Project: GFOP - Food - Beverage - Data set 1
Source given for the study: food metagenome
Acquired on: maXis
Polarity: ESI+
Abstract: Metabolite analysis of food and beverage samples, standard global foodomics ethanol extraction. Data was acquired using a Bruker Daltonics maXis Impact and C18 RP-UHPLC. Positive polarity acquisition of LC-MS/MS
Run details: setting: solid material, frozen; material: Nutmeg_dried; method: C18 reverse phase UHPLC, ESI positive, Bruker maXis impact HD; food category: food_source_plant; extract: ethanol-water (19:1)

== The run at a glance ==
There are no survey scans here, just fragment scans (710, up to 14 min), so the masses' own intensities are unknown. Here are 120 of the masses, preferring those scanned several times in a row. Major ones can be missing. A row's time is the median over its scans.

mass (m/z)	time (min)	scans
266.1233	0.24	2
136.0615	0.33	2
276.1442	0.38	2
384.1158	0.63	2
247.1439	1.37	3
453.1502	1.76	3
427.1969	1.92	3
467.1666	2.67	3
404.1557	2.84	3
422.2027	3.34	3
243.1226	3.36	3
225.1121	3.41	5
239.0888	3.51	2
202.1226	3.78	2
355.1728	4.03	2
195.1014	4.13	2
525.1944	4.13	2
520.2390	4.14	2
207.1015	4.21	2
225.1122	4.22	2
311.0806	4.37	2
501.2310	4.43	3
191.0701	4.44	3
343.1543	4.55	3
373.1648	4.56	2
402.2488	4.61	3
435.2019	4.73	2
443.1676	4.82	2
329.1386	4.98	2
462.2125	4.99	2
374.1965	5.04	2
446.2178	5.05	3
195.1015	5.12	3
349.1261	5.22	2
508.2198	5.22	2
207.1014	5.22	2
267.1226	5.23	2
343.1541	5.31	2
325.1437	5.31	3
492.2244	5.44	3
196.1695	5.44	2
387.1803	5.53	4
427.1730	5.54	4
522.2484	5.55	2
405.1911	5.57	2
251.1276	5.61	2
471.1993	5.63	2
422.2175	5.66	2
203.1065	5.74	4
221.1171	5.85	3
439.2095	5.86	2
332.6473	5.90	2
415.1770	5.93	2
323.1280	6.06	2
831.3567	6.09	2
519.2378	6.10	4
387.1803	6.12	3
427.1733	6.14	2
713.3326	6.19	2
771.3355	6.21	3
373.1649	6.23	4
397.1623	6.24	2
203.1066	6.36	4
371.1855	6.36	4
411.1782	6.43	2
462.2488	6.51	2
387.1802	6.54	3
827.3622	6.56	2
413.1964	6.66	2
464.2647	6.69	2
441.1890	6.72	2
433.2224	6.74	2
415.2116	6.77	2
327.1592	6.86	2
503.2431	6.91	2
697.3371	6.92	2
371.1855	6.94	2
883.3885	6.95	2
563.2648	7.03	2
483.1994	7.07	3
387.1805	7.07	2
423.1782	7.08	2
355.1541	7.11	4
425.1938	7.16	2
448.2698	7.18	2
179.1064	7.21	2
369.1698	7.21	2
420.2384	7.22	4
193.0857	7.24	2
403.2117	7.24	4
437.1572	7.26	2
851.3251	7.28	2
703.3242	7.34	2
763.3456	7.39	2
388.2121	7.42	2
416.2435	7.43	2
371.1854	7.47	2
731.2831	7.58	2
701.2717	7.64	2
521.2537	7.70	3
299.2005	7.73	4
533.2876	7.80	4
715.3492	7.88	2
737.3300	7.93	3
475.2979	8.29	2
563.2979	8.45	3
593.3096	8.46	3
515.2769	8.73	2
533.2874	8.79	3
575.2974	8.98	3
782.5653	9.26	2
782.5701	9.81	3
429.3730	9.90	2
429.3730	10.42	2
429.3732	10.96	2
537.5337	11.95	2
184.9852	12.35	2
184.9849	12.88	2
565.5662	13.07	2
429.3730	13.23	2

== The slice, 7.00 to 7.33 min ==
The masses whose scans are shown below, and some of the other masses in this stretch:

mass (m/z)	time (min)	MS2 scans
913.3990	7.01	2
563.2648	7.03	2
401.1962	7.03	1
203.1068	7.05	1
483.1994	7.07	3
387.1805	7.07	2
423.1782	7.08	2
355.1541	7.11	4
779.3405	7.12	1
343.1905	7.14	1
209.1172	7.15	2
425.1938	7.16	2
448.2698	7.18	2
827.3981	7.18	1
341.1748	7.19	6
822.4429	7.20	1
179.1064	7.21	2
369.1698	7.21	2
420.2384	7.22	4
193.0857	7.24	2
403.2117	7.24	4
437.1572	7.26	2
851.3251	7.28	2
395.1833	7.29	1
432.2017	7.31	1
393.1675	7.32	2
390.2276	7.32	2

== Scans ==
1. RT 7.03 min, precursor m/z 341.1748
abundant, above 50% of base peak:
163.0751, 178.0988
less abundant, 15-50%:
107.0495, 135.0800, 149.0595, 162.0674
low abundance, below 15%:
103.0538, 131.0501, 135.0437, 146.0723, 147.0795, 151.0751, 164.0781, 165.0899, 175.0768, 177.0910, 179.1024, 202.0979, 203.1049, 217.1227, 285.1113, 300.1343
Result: The ion is C21H25O4+. (p = 1.00).
Assigned peaks:
103.0538 C8H7+
107.0495 C7H7O+
135.0437 C8H7O2+
135.0800 C9H11O+
146.0723 C10H10O+•
147.0795 C10H11O+
149.0595 C9H9O2+
151.0751 C9H11O2+
162.0674 C10H10O2+•
163.0751 C10H11O2+
165.0899 C10H13O2+
177.0910 C11H13O2+
178.0988 C11H14O2+•
217.1227 C14H17O2+
285.1113 C17H17O4+ loss of C4H8

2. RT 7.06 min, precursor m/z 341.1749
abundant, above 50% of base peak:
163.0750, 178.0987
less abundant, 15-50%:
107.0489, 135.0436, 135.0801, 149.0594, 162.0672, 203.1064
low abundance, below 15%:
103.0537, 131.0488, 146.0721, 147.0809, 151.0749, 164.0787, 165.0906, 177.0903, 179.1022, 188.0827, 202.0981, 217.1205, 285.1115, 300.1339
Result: The ion is C21H25O4+. (p = 1.00).
Assigned peaks:
103.0537 C8H7+
107.0489 C7H7O+
131.0488 C9H7O+
135.0436 C8H7O2+
135.0801 C9H11O+
147.0809 C10H11O+
149.0594 C9H9O2+
151.0749 C9H11O2+
162.0672 C10H10O2+•
163.0750 C10H11O2+
165.0906 C10H13O2+
177.0903 C11H13O2+
178.0987 C11H14O2+•
203.1064 C13H15O2+
285.1115 C17H17O4+ loss of C4H8

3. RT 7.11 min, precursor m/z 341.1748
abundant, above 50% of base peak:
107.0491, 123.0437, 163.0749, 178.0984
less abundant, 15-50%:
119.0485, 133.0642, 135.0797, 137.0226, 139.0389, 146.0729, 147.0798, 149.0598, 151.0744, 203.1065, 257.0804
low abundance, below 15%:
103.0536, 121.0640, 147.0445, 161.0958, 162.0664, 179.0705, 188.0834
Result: The ion is C21H25O4+. (p = 1.00).
Assigned peaks:
103.0536 C8H7+
107.0491 C7H7O+
119.0485 C8H7O+
121.0640 C8H9O+
123.0437 C7H7O2+
133.0642 C9H9O+
135.0797 C9H11O+
137.0226 C7H5O3+
139.0389 C7H7O3+
146.0729 C10H10O+•
147.0445 C9H7O2+
147.0798 C10H11O+
149.0598 C9H9O2+
151.0744 C9H11O2+
161.0958 C11H13O+
162.0664 C10H10O2+•
163.0749 C10H11O2+
178.0984 C11H14O2+•
179.0705 C10H11O3+
188.0834 C12H12O2+•
203.1065 C13H15O2+
257.0804 C15H13O4+ loss of C6H12

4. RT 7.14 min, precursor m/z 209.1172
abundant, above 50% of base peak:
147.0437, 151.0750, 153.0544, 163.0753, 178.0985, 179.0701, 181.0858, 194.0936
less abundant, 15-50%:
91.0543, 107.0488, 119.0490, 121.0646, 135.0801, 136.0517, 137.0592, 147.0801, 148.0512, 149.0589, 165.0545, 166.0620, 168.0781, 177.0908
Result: C12H17O3+; most likely C12H16O3 as [M+H]+. No structure assigned. (p = 0.73).
Assigned peaks:
91.0543 C7H7+
107.0488 C7H7O+
119.0490 C8H7O+ loss of C4H10O2
121.0646 C8H9O+ loss of C4H8O2
135.0801 C9H11O+ loss of C3H6O2
136.0517 C8H8O2+•
137.0592 C8H9O2+ loss of C4H8O
147.0437 C9H7O2+
147.0801 C10H11O+ loss of C2H6O2
148.0512 C9H8O2+•
149.0589 C9H9O2+ loss of C3H8O
151.0750 C9H11O2+ loss of C3H6O
153.0544 C8H9O3+ loss of C4H8
163.0753 C10H11O2+ loss of C2H6O
165.0545 C9H9O3+ loss of C3H8
166.0620 C9H10O3+•
168.0781 C9H12O3+•
177.0908 C11H13O2+ loss of CH4O
178.0985 C11H14O2+•
179.0701 C10H11O3+ loss of C2H6
181.0858 C10H13O3+ loss of C2H4
194.0936 C11H14O3+•
Ranked candidates for C12H16O3 [M+H]+:
Isoelemicin, CC=Cc1cc(OC)c(OC)c(OC)c1: 0.37
alpha-Asarone, CC=Cc1cc(OC)c(OC)cc1OC: 0.17
none of these: 0.46

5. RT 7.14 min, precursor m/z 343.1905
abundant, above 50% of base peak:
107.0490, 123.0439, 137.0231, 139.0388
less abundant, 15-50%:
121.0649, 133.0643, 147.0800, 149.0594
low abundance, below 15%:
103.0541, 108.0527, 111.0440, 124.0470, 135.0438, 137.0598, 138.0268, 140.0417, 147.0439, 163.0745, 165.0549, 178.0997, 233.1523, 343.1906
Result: The ion is C21H27O4+. (p = 1.00). Class: Organooxygen compounds.
Assigned peaks:
103.0541 C8H7+
107.0490 C7H7O+
121.0649 C8H9O+
123.0439 C7H7O2+
133.0643 C9H9O+
135.0438 C8H7O2+
137.0231 C7H5O3+
137.0598 C8H9O2+
139.0388 C7H7O3+
147.0439 C9H7O2+
147.0800 C10H11O+
149.0594 C9H9O2+
163.0745 C10H11O2+
165.0549 C9H9O3+
343.1906 precursor

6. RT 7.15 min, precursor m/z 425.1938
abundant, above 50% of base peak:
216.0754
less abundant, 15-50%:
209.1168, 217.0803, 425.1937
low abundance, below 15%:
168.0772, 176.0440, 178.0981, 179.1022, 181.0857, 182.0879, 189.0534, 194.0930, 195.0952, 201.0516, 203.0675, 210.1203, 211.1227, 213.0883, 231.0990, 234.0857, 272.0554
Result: C23H30NaO6+; most likely C23H30O6 as [M+Na]+. No structure assigned. (p = 0.95). Class: Benzene and substituted derivatives.
Assigned peaks:
181.0857 C10H13O3+
201.0516 C10H10NaO3+
203.0675 C10H12NaO3+
209.1168 C12H17O3+
216.0754 C11H13NaO3+•
425.1937 precursor
Ranked candidates for C23H30O6 [M+Na]+:
C=CCc1cc(OC)c(OC(C)Cc2cc(OC)c(OC)c(OC)c2)c(OC)c1: 0.48
C=CCc1cc(OC)c(OC(C)C(OCC)c2ccc(O)c(OC)c2)c(OC)c1: 0.09
none of these: 0.43

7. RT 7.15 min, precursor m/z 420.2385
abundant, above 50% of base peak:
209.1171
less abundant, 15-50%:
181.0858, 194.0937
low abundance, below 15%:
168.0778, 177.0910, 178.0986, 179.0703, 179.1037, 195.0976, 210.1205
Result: Comes out with scan 6, and together they fit one molecule, C23H30O6, as [M+Na]+ there and [M+NH4]+ here. The ion is then C23H34NO6+.
Assigned peaks:
177.0910 C11H13O2+
178.0986 C11H14O2+•
179.0703 C10H11O3+
181.0858 C10H13O3+
194.0937 C11H14O3+•
209.1171 C12H17O3+

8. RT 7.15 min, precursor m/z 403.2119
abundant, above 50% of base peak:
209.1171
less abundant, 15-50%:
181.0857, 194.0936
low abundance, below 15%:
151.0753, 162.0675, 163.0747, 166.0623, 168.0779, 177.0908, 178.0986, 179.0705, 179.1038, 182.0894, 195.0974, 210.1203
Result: Appears at about the same time as scan 6, and together they fit one molecule, C23H30O6, as [M+Na]+ there and [M+H]+ here. The ion is then C23H31O6+.
Assigned peaks:
151.0753 C9H11O2+
163.0747 C10H11O2+
177.0908 C11H13O2+
178.0986 C11H14O2+•
179.0705 C10H11O3+
181.0857 C10H13O3+
194.0936 C11H14O3+•
209.1171 C12H17O3+

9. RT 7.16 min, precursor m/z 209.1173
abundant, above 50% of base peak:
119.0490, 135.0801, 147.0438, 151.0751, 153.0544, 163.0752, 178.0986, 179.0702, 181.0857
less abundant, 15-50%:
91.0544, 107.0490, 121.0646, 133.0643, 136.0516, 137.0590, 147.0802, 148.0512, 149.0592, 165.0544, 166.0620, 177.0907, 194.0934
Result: The ion is C12H17O3+. (p = 1.00).
Assigned peaks:
91.0544 C7H7+
107.0490 C7H7O+
119.0490 C8H7O+ loss of C4H10O2
121.0646 C8H9O+ loss of C4H8O2
133.0643 C9H9O+ loss of C3H8O2
135.0801 C9H11O+ loss of C3H6O2
136.0516 C8H8O2+•
137.0590 C8H9O2+ loss of C4H8O
147.0438 C9H7O2+
147.0802 C10H11O+ loss of C2H6O2
148.0512 C9H8O2+•
149.0592 C9H9O2+ loss of C3H8O
151.0751 C9H11O2+ loss of C3H6O
153.0544 C8H9O3+ loss of C4H8
163.0752 C10H11O2+ loss of C2H6O
165.0544 C9H9O3+ loss of C3H8
166.0620 C9H10O3+•
177.0907 C11H13O2+ loss of CH4O
178.0986 C11H14O2+•
179.0702 C10H11O3+ loss of C2H6
181.0857 C10H13O3+ loss of C2H4
194.0934 C11H14O3+•

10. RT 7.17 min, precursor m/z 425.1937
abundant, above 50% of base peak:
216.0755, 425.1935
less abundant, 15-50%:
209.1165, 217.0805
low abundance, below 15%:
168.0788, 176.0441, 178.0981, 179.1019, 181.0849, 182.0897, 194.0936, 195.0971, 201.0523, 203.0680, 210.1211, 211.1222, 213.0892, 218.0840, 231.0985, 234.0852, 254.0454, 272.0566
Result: C23H30NaO6+; most likely C23H30O6 as [M+Na]+. No structure assigned. (p = 0.95). Class: Benzene and substituted derivatives.
Assigned peaks:
181.0849 C10H13O3+
201.0523 C10H10NaO3+
203.0680 C10H12NaO3+
209.1165 C12H17O3+
216.0755 C11H13NaO3+•
425.1935 precursor
Ranked candidates for C23H30O6 [M+Na]+:
C=CCc1cc(OC)c(OC(C)Cc2cc(OC)c(OC)c(OC)c2)c(OC)c1: 0.48
C=CCc1cc(OC)c(OC(C)C(OCC)c2ccc(O)c(OC)c2)c(OC)c1: 0.09
none of these: 0.43

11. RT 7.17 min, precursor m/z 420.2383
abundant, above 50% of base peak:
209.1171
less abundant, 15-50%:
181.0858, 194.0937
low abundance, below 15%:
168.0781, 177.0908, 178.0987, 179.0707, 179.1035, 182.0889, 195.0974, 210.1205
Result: Appears at about the same time as scan 6, and the two masses fit one molecule, C23H30O6, as [M+Na]+ there and [M+NH4]+ here. That would make the ion C23H34NO6+.
Assigned peaks:
177.0908 C11H13O2+
178.0987 C11H14O2+•
179.0707 C10H11O3+
181.0858 C10H13O3+
194.0937 C11H14O3+•
209.1171 C12H17O3+

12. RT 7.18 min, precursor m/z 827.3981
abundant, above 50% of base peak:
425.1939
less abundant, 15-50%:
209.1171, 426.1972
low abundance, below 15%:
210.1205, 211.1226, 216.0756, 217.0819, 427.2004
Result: Appears at about the same time as scan 6, and together they fit one molecule, C23H30O6, as [M+Na]+ there and [2M+Na]+ here. So this ion is probably C46H60NaO12+.
Assigned peaks:
209.1171 C12H17O3+

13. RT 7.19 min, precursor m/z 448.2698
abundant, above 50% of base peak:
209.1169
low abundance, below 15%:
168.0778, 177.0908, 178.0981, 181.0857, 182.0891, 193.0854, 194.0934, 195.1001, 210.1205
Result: Ion formula probably C25H38NO6+. (p = 0.57).
Assigned peaks:
178.0981 C11H14O2+•
181.0857 C10H13O3+
194.0934 C11H14O3+•
209.1169 C12H17O3+

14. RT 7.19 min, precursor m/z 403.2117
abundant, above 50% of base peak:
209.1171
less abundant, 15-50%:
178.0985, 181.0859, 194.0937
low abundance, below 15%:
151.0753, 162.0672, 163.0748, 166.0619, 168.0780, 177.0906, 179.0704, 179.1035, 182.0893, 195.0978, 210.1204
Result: Appears at about the same time as scan 6, and together they fit one molecule, C23H30O6, as [M+Na]+ there and [M+H]+ here. So this ion is probably C23H31O6+.
Assigned peaks:
151.0753 C9H11O2+
163.0748 C10H11O2+
177.0906 C11H13O2+
178.0985 C11H14O2+•
179.0704 C10H11O3+
181.0859 C10H13O3+
194.0937 C11H14O3+•
209.1171 C12H17O3+

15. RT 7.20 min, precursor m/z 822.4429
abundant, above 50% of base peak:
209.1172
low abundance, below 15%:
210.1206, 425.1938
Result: C46H64NO12+; most likely C23H30O6 as [2M+NH4]+. No structure assigned. (p = 0.89). Class: Benzene and substituted derivatives. This ion alone may not settle the call.
Assigned peaks:
209.1172 C12H17O3+
425.1938 C25H29O6+

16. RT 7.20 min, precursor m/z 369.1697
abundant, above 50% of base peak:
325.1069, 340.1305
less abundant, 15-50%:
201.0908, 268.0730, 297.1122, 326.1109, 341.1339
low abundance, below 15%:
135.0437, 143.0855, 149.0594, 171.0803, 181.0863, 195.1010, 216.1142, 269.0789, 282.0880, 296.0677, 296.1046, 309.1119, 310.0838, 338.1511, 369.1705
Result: Ion formula probably C22H25O5+. (p = 0.69).
Assigned peaks:
135.0437 C8H7O2+
143.0855 C11H11+
149.0594 C9H9O2+
171.0803 C12H11O+
181.0863 C10H13O3+
195.1010 C11H15O3+
201.0908 C13H13O2+
268.0730 C16H12O4+•
297.1122 C18H17O4+ loss of C4H8O
309.1119 C19H17O4+ loss of C3H8O
325.1069 C19H17O5+ loss of C3H8
340.1305 C20H20O5+•
369.1705 precursor

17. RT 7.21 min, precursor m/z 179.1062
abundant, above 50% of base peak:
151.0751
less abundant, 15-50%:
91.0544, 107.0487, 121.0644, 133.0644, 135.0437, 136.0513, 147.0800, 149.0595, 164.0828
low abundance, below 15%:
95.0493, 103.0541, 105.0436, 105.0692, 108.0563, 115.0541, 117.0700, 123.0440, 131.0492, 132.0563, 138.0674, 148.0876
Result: C11H15O2+; most likely C11H14O2 as [M+H]+. No structure assigned. (p = 0.74).
Assigned peaks:
91.0544 C7H7+ loss of C4H8O2
95.0493 C6H7O+ loss of C5H8O
103.0541 C8H7+ loss of C3H8O2
105.0692 C8H9+ loss of C3H6O2
107.0487 C7H7O+ loss of C4H8O
115.0541 C9H7+
117.0700 C9H9+ loss of C2H6O2
121.0644 C8H9O+ loss of C3H6O
123.0440 C7H7O2+ loss of C4H8
131.0492 C9H7O+
133.0644 C9H9O+ loss of C2H6O
135.0437 C8H7O2+ loss of C3H8
136.0513 C8H8O2+•
138.0674 C8H10O2+•
147.0800 C10H11O+ loss of CH4O
148.0876 C10H12O+•
149.0595 C9H9O2+ loss of C2H6
151.0751 C9H11O2+ loss of C2H4
164.0828 C10H12O2+•
Ranked candidates for C11H14O2 [M+H]+:
Methyl isoeugenol, CC=Cc1ccc(OC)c(OC)c1: 0.37
none of these: 0.63

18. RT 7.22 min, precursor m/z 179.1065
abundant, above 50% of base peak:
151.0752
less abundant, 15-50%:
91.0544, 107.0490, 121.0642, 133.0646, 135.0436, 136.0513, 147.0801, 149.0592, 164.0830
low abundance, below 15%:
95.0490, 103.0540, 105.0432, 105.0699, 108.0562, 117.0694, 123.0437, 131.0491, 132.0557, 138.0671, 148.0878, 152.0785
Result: C11H15O2+; most likely C11H14O2 as [M+H]+. No structure assigned. (p = 0.73).
Assigned peaks:
91.0544 C7H7+ loss of C4H8O2
95.0490 C6H7O+ loss of C5H8O
103.0540 C8H7+ loss of C3H8O2
105.0699 C8H9+ loss of C3H6O2
107.0490 C7H7O+ loss of C4H8O
108.0562 C7H8O+•
117.0694 C9H9+ loss of C2H6O2
121.0642 C8H9O+ loss of C3H6O
123.0437 C7H7O2+ loss of C4H8
131.0491 C9H7O+
133.0646 C9H9O+ loss of C2H6O
135.0436 C8H7O2+ loss of C3H8
136.0513 C8H8O2+•
138.0671 C8H10O2+•
147.0801 C10H11O+ loss of CH4O
148.0878 C10H12O+•
149.0592 C9H9O2+ loss of C2H6
151.0752 C9H11O2+ loss of C2H4
164.0830 C10H12O2+•
Ranked candidates for C11H14O2 [M+H]+:
Methyl isoeugenol, CC=Cc1ccc(OC)c(OC)c1: 0.37
none of these: 0.63

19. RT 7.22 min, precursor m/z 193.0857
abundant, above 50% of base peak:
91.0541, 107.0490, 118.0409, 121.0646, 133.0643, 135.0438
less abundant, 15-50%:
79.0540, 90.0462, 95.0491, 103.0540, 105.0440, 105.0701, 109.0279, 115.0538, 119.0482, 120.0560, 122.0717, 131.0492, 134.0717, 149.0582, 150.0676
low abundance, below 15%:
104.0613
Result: The ion is C11H13O3+. Possibly formed in the source. (p = 0.99).
Assigned peaks:
79.0540 C6H7+
90.0462 C7H6+•
91.0541 C7H7+
95.0491 C6H7O+ loss of C5H6O2
103.0540 C8H7+ loss of C3H6O3
104.0613 C8H8+•
105.0701 C8H9+ loss of C3H4O3
107.0490 C7H7O+ loss of C4H6O2
109.0279 C6H5O2+ loss of C5H8O
115.0538 C9H7+ loss of C2H6O3
118.0409 C8H6O+•
119.0482 C8H7O+ loss of C3H6O2
120.0560 C8H8O+•
121.0646 C8H9O+ loss of C3H4O2
122.0717 C8H10O+•
131.0492 C9H7O+ loss of C2H6O2
133.0643 C9H9O+ loss of C2H4O2
134.0717 C9H10O+•
135.0438 C8H7O2+ loss of C3H6O
150.0676 C9H10O2+•

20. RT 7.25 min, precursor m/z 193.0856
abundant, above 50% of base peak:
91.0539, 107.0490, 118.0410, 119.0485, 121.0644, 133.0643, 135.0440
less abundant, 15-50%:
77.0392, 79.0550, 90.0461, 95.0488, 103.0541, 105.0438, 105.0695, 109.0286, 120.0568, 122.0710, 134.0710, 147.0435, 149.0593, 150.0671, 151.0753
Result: The ion is C11H13O3+. Possibly formed in the source. (p = 0.99).
Assigned peaks:
77.0392 C6H5+
79.0550 C6H7+
90.0461 C7H6+•
91.0539 C7H7+
95.0488 C6H7O+ loss of C5H6O2
103.0541 C8H7+ loss of C3H6O3
105.0695 C8H9+ loss of C3H4O3
107.0490 C7H7O+ loss of C4H6O2
109.0286 C6H5O2+ loss of C5H8O
118.0410 C8H6O+•
119.0485 C8H7O+ loss of C3H6O2
120.0568 C8H8O+•
121.0644 C8H9O+ loss of C3H4O2
133.0643 C9H9O+ loss of C2H4O2
135.0440 C8H7O2+ loss of C3H6O
147.0435 C9H7O2+ loss of C2H6O
149.0593 C9H9O2+ loss of C2H4O
150.0671 C9H10O2+•
151.0753 C9H11O2+ loss of C2H2O

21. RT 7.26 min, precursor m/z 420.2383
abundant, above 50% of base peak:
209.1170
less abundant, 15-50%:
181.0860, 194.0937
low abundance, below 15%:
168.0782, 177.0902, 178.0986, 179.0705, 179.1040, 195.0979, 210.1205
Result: Elutes with scan 6, and together they fit one molecule, C23H30O6, as [M+Na]+ there and [M+NH4]+ here. The ion is then C23H34NO6+.
Assigned peaks:
177.0902 C11H13O2+
178.0986 C11H14O2+•
179.0705 C10H11O3+
181.0860 C10H13O3+
194.0937 C11H14O3+•
209.1170 C12H17O3+

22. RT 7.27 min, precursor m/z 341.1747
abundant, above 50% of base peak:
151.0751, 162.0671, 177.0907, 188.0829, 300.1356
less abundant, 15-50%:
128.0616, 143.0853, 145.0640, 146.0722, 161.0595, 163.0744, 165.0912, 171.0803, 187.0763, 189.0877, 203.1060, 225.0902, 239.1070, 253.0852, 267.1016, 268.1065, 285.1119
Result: The ion is C21H25O4+. (p = 1.00).
Assigned peaks:
128.0616 C10H8+•
143.0853 C11H11+
145.0640 C10H9O+
146.0722 C10H10O+•
151.0751 C9H11O2+
161.0595 C10H9O2+
162.0671 C10H10O2+•
163.0744 C10H11O2+
165.0912 C10H13O2+
171.0803 C12H11O+
177.0907 C11H13O2+
188.0829 C12H12O2+•
203.1060 C13H15O2+
225.0902 C15H13O2+
239.1070 C16H15O2+
253.0852 C16H13O3+ loss of C5H12O
267.1016 C17H15O3+ loss of C4H10O
285.1119 C17H17O4+ loss of C4H8
300.1356 C18H20O4+•

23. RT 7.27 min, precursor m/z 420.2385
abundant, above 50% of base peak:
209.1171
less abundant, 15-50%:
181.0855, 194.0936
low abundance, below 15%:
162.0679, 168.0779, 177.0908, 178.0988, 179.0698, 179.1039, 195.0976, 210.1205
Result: Appears at about the same time as scan 6, and together they fit one molecule, C23H30O6, as [M+Na]+ there and [M+NH4]+ here. So this ion is probably C23H34NO6+.
Assigned peaks:
177.0908 C11H13O2+
178.0988 C11H14O2+•
179.0698 C10H11O3+
181.0855 C10H13O3+
194.0936 C11H14O3+•
209.1171 C12H17O3+

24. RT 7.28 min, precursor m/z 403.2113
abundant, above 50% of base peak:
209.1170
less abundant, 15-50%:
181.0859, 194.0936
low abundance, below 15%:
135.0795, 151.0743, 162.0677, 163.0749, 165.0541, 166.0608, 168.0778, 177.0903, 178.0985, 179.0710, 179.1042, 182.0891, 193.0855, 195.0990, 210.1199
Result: Elutes with scan 6, and the two masses fit one molecule, C23H30O6, as [M+Na]+ there and [M+H]+ here. That would make the ion C23H31O6+.
Assigned peaks:
135.0795 C9H11O+
151.0743 C9H11O2+
163.0749 C10H11O2+
165.0541 C9H9O3+
177.0903 C11H13O2+
178.0985 C11H14O2+•
179.0710 C10H11O3+
181.0859 C10H13O3+
193.0855 C11H13O3+
194.0936 C11H14O3+•
209.1170 C12H17O3+

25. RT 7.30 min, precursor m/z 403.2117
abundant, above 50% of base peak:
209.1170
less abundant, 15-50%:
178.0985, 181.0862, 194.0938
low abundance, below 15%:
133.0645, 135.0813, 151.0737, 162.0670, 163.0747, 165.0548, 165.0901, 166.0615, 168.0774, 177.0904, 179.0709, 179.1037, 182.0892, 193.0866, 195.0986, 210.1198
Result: Appears at about the same time as scan 6, and the two masses fit one molecule, C23H30O6, as [M+Na]+ there and [M+H]+ here. So this ion is probably C23H31O6+.
Assigned peaks:
133.0645 C9H9O+
163.0747 C10H11O2+
165.0548 C9H9O3+
165.0901 C10H13O2+
177.0904 C11H13O2+
178.0985 C11H14O2+•
179.0709 C10H11O3+
181.0862 C10H13O3+
193.0866 C11H13O3+
194.0938 C11H14O3+•
209.1170 C12H17O3+

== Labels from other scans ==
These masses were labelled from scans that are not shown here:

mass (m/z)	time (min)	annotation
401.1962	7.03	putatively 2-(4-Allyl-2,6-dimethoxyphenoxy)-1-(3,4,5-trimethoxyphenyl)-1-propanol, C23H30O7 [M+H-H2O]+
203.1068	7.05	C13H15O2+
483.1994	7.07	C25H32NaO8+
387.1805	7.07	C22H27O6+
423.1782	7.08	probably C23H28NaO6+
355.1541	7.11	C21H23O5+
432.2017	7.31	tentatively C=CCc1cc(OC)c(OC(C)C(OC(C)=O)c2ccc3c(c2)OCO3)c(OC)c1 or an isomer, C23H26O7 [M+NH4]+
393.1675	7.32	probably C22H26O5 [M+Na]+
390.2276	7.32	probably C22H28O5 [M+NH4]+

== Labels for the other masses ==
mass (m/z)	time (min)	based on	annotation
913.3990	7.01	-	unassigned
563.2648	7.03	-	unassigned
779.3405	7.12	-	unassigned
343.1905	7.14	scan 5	C21H27O4+
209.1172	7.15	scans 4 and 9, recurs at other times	probably C12H16O3 [M+H]+ (perhaps background, or a peak's tail)
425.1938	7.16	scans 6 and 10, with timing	probably [M+Na]+ of the molecule that gives 420.2384 (C23H30O6)
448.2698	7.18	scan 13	tentatively C25H38NO6+
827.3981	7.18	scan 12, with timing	probably [2M+Na]+ of the molecule that gives 420.2384 (C23H30O6)
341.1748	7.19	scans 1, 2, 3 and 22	C21H25O4+
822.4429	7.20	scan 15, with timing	probably [2M+NH4]+ of the molecule that gives 420.2384 (C23H30O6)
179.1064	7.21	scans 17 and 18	probably C11H14O2 [M+H]+
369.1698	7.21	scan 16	tentatively C22H25O5+
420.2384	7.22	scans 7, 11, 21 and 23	probably C23H30O6 [M+NH4]+
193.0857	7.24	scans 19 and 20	C11H13O3+
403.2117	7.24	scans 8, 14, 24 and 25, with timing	probably [M+H]+ of the molecule that gives 420.2384 (C23H30O6)
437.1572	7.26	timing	probably [M+Na]+ of the molecule that gives 432.2017 (C23H26O7)
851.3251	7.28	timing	probably [2M+Na]+ of the molecule that gives 432.2017 (C23H26O7)
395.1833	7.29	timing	probably [M+Na]+ of the molecule that gives 390.2276 (C22H28O5)

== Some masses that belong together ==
- At 7.22 min, 5 masses probably come from one molecule, C23H30O6: 420.2384 [M+NH4]+, 403.2117 [M+H]+, 425.1938 [M+Na]+, 827.3981 [2M+Na]+ and 822.4429 [2M+NH4]+.
- At 7.31 min, 3 masses probably come from one molecule, tentatively C=CCc1cc(OC)c(OC(C)C(OC(C)=O)c2ccc3c(c2)OCO3)c(OC)c1 or an isomer (C23H26O7): 432.2017 [M+NH4]+, 437.1572 [M+Na]+ and 851.3251 [2M+Na]+.
- At 7.32 min, 2 masses probably come from one molecule, C22H28O5: 390.2276 [M+NH4]+ and 395.1833 [M+Na]+.